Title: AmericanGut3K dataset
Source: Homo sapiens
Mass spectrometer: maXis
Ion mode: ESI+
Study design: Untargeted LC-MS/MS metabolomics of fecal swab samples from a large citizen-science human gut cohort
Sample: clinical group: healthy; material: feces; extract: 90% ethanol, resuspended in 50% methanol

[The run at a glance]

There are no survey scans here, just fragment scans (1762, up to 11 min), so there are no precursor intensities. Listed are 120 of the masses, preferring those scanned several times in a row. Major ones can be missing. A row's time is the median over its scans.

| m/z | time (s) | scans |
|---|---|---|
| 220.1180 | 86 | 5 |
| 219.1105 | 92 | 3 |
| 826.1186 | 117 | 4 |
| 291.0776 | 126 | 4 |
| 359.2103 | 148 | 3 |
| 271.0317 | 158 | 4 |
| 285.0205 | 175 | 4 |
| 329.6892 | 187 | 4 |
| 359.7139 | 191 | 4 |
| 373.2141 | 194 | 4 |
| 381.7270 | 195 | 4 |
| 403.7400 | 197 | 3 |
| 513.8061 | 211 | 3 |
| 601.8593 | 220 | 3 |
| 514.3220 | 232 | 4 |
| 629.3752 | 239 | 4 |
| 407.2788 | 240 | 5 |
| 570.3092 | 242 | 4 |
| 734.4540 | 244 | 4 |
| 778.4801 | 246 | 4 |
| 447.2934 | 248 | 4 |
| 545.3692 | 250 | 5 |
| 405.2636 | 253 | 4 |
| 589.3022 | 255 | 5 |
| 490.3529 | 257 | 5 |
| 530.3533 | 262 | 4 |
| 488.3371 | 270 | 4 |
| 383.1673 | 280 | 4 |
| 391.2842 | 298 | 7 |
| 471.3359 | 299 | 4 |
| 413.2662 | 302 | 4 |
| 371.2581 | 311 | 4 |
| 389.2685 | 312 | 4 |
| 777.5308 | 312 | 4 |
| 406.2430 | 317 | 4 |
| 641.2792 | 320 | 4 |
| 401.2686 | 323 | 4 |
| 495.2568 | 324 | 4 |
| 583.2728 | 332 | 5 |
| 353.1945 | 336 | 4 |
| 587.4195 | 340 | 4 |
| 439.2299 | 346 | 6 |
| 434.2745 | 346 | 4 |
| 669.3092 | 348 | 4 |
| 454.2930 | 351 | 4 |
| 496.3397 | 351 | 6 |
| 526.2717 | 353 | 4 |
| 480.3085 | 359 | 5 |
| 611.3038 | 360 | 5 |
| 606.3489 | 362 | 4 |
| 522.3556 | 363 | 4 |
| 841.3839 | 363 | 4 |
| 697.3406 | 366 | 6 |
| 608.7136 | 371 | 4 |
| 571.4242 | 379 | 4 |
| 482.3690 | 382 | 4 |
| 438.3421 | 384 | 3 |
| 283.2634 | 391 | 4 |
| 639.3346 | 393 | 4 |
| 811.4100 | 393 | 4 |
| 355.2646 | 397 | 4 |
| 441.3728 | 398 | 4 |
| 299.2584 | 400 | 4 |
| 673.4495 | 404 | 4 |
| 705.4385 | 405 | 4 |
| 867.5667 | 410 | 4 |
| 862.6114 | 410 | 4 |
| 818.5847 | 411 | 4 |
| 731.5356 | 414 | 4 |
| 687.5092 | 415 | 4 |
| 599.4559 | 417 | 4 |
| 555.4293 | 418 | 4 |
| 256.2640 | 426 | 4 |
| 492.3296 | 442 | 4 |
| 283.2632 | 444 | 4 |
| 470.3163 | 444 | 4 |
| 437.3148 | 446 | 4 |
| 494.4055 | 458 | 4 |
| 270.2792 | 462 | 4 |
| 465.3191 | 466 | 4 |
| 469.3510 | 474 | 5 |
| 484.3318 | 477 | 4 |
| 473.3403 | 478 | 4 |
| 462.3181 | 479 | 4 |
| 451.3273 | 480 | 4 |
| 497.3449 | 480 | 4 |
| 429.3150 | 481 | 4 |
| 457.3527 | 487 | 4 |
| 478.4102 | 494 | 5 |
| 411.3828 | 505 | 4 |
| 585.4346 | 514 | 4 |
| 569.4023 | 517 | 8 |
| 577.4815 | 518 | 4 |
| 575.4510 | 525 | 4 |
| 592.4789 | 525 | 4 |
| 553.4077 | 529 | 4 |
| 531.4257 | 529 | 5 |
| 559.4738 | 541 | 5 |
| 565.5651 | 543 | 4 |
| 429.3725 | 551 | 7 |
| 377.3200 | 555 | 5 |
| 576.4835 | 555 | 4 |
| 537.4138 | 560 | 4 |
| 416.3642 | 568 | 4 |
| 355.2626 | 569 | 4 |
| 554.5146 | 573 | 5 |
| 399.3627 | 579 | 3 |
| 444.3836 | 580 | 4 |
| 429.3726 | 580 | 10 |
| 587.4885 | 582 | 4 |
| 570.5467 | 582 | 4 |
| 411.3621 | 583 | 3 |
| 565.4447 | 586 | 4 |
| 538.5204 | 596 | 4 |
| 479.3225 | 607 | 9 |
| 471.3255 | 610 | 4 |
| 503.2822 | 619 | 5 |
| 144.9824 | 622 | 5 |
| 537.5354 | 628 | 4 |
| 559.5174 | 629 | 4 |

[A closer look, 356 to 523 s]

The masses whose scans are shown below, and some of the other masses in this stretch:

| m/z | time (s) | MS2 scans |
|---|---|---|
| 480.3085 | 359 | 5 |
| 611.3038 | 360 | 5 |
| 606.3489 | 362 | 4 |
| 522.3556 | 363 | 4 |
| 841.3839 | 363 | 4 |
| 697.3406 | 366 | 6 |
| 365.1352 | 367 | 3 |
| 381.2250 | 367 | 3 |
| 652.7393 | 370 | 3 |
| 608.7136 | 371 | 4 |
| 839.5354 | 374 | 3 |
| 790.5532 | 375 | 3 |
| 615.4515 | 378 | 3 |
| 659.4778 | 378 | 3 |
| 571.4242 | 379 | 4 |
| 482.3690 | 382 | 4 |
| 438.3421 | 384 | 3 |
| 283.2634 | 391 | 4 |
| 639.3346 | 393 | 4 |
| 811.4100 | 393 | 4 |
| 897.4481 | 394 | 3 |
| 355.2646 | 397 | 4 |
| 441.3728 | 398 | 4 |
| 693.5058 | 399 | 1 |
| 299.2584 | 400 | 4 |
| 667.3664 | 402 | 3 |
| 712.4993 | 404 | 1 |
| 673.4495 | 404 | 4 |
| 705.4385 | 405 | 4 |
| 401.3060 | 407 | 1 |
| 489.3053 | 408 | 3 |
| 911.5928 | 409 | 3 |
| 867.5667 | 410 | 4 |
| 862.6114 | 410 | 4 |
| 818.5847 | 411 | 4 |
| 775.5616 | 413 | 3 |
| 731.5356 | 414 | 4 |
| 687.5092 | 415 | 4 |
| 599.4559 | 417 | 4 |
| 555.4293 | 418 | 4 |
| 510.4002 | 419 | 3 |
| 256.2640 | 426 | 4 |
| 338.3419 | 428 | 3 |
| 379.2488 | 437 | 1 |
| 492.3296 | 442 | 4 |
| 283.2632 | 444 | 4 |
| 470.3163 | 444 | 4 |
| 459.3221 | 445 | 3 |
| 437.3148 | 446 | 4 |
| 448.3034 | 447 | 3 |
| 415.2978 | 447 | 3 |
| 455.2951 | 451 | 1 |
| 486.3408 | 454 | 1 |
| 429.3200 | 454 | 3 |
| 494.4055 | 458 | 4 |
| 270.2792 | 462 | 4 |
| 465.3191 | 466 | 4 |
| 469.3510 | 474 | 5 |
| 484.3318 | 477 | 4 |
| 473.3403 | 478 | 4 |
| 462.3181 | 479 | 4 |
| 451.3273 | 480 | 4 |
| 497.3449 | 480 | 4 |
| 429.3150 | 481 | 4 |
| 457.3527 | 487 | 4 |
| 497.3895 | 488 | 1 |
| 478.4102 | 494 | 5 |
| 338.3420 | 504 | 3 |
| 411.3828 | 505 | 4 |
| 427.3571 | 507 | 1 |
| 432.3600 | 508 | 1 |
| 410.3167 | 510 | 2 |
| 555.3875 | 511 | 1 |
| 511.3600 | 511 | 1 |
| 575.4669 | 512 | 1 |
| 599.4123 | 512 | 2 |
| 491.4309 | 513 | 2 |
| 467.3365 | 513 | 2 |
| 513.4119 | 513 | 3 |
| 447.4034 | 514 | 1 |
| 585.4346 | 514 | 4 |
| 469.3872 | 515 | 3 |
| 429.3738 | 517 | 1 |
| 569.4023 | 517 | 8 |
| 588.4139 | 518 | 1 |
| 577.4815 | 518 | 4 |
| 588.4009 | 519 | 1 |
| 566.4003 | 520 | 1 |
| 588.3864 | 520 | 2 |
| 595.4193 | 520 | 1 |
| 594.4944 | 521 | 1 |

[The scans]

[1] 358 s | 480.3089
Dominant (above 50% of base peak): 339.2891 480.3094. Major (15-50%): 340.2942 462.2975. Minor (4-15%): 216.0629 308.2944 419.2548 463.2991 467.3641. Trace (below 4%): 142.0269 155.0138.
Fragments are those of a lysophosphatidylethanolamine. Mass fits LPE 18:1, C23H46NO7P, as [M+H]+. The chain is known only by its carbons and double bonds.
Peaks: m/z 216.0629 C5H15NO6P+; m/z 308.2944 C20H38NO+; m/z 339.2891 C21H39O3+; m/z 419.2548 C21H40O6P+ (C2H7NO lost); m/z 462.2975 C23H45NO6P+ (H2O lost); m/z 480.3094 precursor

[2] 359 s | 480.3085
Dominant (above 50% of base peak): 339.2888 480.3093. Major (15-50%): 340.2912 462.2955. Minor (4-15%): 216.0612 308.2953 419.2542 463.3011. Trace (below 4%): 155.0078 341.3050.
lysophosphatidylethanolamine; LPE 18:1; C23H46NO7P; [M+H]+. Double-bond position and branching are not determined.
Peaks: m/z 308.2953 C20H38NO+; m/z 339.2888 C21H39O3+; m/z 419.2542 C21H40O6P+ (C2H7NO lost); m/z 462.2955 C23H45NO6P+ (H2O lost); m/z 480.3093 precursor

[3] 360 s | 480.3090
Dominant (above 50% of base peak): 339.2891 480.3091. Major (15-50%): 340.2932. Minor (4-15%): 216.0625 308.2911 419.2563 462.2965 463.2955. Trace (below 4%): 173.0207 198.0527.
Level 3: LPE 18:1 | C23H46NO7P | [M+H]+.
Peaks: m/z 216.0625 C5H15NO6P+; m/z 339.2891 C21H39O3+; m/z 419.2563 C21H40O6P+ (C2H7NO lost); m/z 462.2965 C23H45NO6P+ (H2O lost); m/z 480.3091 precursor

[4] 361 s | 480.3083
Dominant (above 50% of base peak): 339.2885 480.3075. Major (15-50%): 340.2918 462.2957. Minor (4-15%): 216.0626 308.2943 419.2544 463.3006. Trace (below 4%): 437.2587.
[M+H]+ of LPE 18:1, C23H46NO7P (rule-based lipid annotation).
Peaks: m/z 216.0626 C5H15NO6P+; m/z 308.2943 C20H38NO+; m/z 339.2885 C21H39O3+; m/z 419.2544 C21H40O6P+ (C2H7NO lost); m/z 462.2957 C23H45NO6P+ (H2O lost); m/z 480.3075 precursor

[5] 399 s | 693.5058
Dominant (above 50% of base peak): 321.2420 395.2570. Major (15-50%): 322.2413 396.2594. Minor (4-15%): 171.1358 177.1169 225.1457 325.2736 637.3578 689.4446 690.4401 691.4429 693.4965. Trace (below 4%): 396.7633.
Tentative composition C42H70NaO6+. (p = 0.65).
Peaks: m/z 225.1457 C11H22NaO3+; m/z 321.2420 C20H33O3+; m/z 325.2736 C20H37O3+

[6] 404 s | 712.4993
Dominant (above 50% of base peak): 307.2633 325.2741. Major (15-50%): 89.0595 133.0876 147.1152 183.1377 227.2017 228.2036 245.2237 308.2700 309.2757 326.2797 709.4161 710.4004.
Small ions: 89.0595 C4H9O2+. Possible markers: 89.0595 (polyethylene glycol unit).

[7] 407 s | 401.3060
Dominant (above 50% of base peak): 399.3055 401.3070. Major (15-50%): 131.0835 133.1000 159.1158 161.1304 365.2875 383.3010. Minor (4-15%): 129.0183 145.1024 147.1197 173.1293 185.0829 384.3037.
Tentative composition C26H41O3+.

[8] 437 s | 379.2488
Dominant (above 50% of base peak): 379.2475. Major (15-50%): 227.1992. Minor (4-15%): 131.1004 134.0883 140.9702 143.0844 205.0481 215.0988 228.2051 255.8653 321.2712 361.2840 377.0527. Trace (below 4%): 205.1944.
Tentative formulas, best first: C22H35O5+, score 0.14.

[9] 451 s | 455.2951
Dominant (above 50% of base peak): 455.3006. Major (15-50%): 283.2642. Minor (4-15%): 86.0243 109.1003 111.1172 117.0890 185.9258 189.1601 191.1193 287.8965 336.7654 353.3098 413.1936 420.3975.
Small ions: 111.1172 C8H15+, 109.1003 C8H13+, 86.0243 C3H4NO2+.

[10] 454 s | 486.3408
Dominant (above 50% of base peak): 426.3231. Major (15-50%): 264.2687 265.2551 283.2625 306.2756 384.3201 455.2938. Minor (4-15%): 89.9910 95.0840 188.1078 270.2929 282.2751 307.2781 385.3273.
C26H48NO7+; most likely C26H47NO7 as [M+H]+. No structure assigned. (p = 0.75).
Ranked candidates for C26H47NO7 [M+H]+: [(2S,3S,4R)-2-acetamido-3,4-diacetyloxyoctadecyl] acetate, CCCCCCCCCCCCCCC(OC(C)=O)C(OC(C)=O)C(COC(C)=O)NC(C)=O (38%); something else (62%)
Peaks: m/z 188.1078 C12H14NO+; m/z 264.2687 C18H34N+; m/z 283.2625 C18H35O2+; m/z 426.3231 C24H44NO5+ (C2H4O2 lost)

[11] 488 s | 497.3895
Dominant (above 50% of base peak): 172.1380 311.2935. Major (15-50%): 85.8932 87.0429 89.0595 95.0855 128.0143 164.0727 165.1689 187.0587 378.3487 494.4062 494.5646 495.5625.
Small ions: 95.0855 C7H11+, 89.0595 C4H9O2+, 87.0429 C4H7O2+. Possible markers: 89.0595 (polyethylene glycol unit).

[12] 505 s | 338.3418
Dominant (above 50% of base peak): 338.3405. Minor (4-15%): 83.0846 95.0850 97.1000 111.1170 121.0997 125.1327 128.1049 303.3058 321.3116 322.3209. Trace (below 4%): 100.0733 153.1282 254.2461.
The ion is C22H44NO+. A better scan would help confirm this.

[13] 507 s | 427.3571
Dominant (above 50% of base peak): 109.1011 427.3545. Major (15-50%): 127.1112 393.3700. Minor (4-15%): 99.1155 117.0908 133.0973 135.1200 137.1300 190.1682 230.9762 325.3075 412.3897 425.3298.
Tentative composition C29H47O2+. (p = 0.83).
Ranked candidates for C29H46O2 [M+H]+: CCC1(C)CCC(C)(C2CCC3(C)C2=CCC2=C3CCC3C2(C)CCC(O)C3(C)C)O1 (14%); CC(C)C(=O)CCC(C)C1CCC2C3CC=C4C(C)(C)C(=O)CCC4(C)C3CCC12C (9%); CC(C)CC(=O)CC(C)C1CCC2C3CC=C4C(C)(C)C(=O)CCC4(C)C3CCC12C (4%); something else (73%)
Peaks: m/z 109.1011 C8H13+; m/z 117.0908 C6H13O2+; m/z 127.1112 C8H15O+; m/z 325.3075 C21H41O2+; m/z 427.3545 precursor

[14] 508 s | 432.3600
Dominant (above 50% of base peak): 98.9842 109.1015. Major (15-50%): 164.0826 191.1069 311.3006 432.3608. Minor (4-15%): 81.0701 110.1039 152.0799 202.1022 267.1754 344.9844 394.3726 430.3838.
Small ions: 109.1015 C8H13+, 81.0701 C6H9+.

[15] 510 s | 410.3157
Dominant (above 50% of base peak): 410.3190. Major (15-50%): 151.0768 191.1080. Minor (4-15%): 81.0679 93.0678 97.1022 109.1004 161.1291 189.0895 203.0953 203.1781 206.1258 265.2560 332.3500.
Small ions: 109.1004 C8H13+.

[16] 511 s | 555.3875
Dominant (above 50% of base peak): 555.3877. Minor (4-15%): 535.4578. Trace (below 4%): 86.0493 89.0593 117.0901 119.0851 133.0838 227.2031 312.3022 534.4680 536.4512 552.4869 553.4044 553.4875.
The ion is C29H56NaO8+. This ion alone may not settle the call.

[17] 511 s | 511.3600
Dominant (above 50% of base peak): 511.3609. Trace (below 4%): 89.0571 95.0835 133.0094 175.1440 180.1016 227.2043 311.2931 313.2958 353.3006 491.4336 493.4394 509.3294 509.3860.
Tentative composition C27H52NaO7+. This ion alone may not settle the call.

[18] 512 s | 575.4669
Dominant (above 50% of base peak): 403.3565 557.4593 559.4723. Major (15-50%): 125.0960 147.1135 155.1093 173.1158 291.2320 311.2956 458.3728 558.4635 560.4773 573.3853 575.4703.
Tentative composition C36H63O5+. A better scan would help confirm this.

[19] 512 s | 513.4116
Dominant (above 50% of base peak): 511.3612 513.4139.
Tentative composition C28H58NaO6+. This ion alone may not settle the call. Much of the strong signal is not assigned to this ion.

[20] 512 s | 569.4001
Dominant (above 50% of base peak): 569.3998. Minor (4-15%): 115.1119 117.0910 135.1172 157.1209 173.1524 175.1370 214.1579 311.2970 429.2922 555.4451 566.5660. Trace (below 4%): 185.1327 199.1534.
Tentative composition C30H58NaO8+. A better scan would help confirm this.

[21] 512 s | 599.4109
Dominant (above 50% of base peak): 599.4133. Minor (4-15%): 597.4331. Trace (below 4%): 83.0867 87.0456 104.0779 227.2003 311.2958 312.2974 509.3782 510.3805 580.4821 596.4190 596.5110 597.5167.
Tentative composition C33H59O9+. A better scan would help confirm this.

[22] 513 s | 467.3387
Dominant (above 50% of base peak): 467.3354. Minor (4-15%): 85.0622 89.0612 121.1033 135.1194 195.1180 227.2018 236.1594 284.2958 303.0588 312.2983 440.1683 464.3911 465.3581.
Tentative composition C27H47O6+. A better scan would help confirm this.

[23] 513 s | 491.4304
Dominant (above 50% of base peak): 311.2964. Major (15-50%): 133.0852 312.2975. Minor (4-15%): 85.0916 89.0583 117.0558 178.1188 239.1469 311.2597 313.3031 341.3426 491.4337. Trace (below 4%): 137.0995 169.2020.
The ion is C28H59O6+. A better scan would help confirm this. Much of the strong signal is not assigned to this ion.

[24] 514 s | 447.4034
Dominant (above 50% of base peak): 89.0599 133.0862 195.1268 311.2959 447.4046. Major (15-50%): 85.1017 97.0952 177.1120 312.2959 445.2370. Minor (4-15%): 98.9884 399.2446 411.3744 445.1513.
Tentative composition C26H55O5+. A better scan would help confirm this. Much of the strong signal is not assigned to this ion.

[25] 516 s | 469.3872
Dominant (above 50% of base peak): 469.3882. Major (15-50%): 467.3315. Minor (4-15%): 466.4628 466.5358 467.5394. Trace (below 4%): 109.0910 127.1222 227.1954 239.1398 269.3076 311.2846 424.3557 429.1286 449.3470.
Tentative composition C26H54NaO5+. This ion alone may not settle the call.

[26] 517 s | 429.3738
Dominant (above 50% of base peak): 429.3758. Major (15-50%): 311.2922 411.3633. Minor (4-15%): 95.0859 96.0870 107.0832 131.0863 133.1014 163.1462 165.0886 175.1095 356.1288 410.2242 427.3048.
Mass differences fit H2O to 411.3633. Small ions: 133.1014 C10H13+, 95.0859 C7H11+.

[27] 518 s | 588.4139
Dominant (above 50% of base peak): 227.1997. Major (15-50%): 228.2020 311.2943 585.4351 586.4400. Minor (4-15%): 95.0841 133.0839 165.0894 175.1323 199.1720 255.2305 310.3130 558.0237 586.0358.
Tentative composition C31H58NO9+. A better scan would help confirm this. (p = 0.51).
Peaks: m/z 175.1323 C9H19O3+; m/z 227.1997 C14H27O2+; m/z 255.2305 C16H31O2+; m/z 311.2943 C20H39O2+

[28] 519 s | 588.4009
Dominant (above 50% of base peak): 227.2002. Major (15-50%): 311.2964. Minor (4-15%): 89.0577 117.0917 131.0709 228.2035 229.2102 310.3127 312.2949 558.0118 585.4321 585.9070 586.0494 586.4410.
Small ions: 131.0709 C6H11O3+, 117.0917 C6H13O2+.

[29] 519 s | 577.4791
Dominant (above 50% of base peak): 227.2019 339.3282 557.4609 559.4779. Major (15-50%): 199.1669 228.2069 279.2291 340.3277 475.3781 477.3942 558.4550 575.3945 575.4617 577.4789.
Tentative composition C36H65O5+. A better scan would help confirm this.

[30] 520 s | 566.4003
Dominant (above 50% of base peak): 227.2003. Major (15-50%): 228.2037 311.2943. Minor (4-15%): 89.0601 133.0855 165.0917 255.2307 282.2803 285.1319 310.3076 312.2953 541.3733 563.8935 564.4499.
Small ions: 165.0917 C10H13O2+, 89.0601 C4H9O2+.

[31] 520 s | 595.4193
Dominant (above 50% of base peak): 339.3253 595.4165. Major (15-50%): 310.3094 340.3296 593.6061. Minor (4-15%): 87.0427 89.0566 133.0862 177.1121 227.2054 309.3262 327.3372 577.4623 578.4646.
Small ions: 133.0862 C6H13O3+.

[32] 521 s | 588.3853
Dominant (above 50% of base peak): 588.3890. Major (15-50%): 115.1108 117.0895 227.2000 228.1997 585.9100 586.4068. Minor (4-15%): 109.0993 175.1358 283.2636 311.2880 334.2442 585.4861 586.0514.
No confident match or formula.

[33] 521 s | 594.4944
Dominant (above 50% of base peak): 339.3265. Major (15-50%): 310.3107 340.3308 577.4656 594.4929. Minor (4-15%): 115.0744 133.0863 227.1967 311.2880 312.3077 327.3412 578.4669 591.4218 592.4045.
Tentative composition C32H68NO8+. This ion alone may not settle the call.

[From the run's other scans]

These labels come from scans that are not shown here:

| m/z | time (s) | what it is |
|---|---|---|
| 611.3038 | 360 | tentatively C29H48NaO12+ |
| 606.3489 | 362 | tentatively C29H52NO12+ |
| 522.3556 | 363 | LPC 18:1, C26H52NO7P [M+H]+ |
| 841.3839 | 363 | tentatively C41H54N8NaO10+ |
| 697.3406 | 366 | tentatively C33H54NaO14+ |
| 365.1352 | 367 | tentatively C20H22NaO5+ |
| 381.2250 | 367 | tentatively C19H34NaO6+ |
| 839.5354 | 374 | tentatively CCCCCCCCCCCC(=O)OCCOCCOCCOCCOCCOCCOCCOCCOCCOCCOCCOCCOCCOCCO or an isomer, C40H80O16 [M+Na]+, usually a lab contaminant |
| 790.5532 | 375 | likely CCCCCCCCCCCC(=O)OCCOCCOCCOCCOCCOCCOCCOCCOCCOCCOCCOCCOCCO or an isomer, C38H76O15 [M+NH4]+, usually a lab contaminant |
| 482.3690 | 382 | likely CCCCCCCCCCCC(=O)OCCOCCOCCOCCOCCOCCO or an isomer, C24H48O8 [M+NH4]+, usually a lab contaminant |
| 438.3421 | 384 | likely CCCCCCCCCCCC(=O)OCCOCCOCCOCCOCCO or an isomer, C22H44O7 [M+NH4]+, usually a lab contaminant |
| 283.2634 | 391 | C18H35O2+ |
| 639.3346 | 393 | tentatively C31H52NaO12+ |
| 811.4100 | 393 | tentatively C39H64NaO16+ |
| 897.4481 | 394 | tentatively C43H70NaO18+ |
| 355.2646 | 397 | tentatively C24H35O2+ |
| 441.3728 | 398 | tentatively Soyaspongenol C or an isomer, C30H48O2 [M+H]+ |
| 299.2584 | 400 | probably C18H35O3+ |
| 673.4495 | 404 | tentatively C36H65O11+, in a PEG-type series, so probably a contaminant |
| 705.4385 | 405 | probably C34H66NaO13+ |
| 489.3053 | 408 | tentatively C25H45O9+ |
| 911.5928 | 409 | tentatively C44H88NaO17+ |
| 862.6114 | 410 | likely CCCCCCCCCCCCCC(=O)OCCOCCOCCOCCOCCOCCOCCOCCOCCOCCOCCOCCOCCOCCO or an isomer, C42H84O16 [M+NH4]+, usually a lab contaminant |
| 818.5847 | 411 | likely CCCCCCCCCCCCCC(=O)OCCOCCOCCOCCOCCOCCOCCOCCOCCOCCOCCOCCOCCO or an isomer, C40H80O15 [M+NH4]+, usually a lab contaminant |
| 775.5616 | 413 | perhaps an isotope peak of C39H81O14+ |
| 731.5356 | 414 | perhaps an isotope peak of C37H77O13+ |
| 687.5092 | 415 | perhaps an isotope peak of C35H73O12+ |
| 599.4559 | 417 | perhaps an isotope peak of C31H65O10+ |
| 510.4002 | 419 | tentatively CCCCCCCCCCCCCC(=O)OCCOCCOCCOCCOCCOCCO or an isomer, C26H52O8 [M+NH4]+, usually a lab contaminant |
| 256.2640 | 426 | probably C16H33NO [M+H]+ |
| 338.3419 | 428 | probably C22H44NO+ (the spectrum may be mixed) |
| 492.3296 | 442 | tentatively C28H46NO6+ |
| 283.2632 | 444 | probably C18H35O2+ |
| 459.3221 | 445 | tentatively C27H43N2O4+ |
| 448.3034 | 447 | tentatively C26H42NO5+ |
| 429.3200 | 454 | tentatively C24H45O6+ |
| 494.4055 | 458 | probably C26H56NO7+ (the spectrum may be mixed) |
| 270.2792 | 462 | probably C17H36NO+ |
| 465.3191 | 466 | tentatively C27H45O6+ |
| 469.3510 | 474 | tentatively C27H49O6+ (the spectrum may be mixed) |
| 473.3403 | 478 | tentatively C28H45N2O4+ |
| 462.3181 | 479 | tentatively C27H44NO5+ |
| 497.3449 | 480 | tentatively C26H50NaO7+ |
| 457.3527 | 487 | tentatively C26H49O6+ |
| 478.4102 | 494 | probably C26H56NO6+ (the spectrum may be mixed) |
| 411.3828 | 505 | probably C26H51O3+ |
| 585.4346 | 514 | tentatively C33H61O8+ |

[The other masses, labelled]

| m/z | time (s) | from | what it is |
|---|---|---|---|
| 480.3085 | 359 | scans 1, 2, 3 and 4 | LPE 18:1, C23H46NO7P [M+H]+ |
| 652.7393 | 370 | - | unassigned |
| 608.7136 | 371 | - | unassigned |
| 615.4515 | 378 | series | probably a PEG-type polymer or detergent, one of a series 44.026 Da apart in neutral mass |
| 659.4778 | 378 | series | probably a PEG-type polymer or detergent, one of a series 44.026 Da apart in neutral mass |
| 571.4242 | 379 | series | probably a PEG-type polymer or detergent, one of a series 44.026 Da apart in neutral mass |
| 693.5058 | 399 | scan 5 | tentatively C42H70NaO6+ |
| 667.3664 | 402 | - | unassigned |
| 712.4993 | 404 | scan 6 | unassigned |
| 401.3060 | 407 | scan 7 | tentatively C26H41O3+ |
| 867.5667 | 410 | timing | probably [M+Na]+ of the molecule that gives 862.6114 (C42H84O16), usually a lab contaminant |
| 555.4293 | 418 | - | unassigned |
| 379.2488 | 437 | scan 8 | unassigned |
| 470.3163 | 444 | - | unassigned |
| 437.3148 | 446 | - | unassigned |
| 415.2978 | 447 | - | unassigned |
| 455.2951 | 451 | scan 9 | unassigned |
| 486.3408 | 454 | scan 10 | probably C26H47NO7 [M+H]+ |
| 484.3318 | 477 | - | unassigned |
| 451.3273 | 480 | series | probably a PEG-type polymer or detergent, one of a series 44.026 Da apart in neutral mass |
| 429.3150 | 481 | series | probably a PEG-type polymer or detergent, one of a series 44.026 Da apart in neutral mass |
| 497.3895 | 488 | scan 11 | unassigned |
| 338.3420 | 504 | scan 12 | probably C22H44NO+ |
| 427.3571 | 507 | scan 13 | tentatively C29H47O2+ |
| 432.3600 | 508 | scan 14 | unassigned |
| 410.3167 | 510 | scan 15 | unassigned |
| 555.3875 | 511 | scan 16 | probably C29H56NaO8+ |
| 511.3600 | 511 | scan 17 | tentatively C27H52NaO7+ |
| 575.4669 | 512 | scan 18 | tentatively C36H63O5+ |
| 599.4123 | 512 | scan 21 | tentatively C33H59O9+ |
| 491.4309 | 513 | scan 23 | probably C28H59O6+ (the spectrum may be mixed) |
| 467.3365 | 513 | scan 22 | tentatively C27H47O6+ |
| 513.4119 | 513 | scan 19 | tentatively C28H58NaO6+ (the spectrum may be mixed) |
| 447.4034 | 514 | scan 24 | tentatively C26H55O5+ (the spectrum may be mixed) |
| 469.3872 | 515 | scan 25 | tentatively C26H54NaO5+ |
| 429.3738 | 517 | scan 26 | unassigned |
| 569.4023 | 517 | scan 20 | tentatively C30H58NaO8+ |
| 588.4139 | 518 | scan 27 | tentatively C31H58NO9+ |
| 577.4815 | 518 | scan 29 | tentatively C36H65O5+ |
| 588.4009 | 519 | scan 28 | unassigned |
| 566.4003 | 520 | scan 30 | unassigned |
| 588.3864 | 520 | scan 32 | unassigned |
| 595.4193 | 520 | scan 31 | unassigned |
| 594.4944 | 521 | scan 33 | tentatively C32H68NO8+ |

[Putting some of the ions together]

- At 410 s, 2 masses probably come from one molecule, likely CCCCCCCCCCCCCC(=O)OCCOCCOCCOCCOCCOCCOCCOCCOCCOCCOCCOCCOCCOCCO or an isomer (C42H84O16), usually a lab contaminant: 862.6114 [M+NH4]+ and 867.5667 [M+Na]+.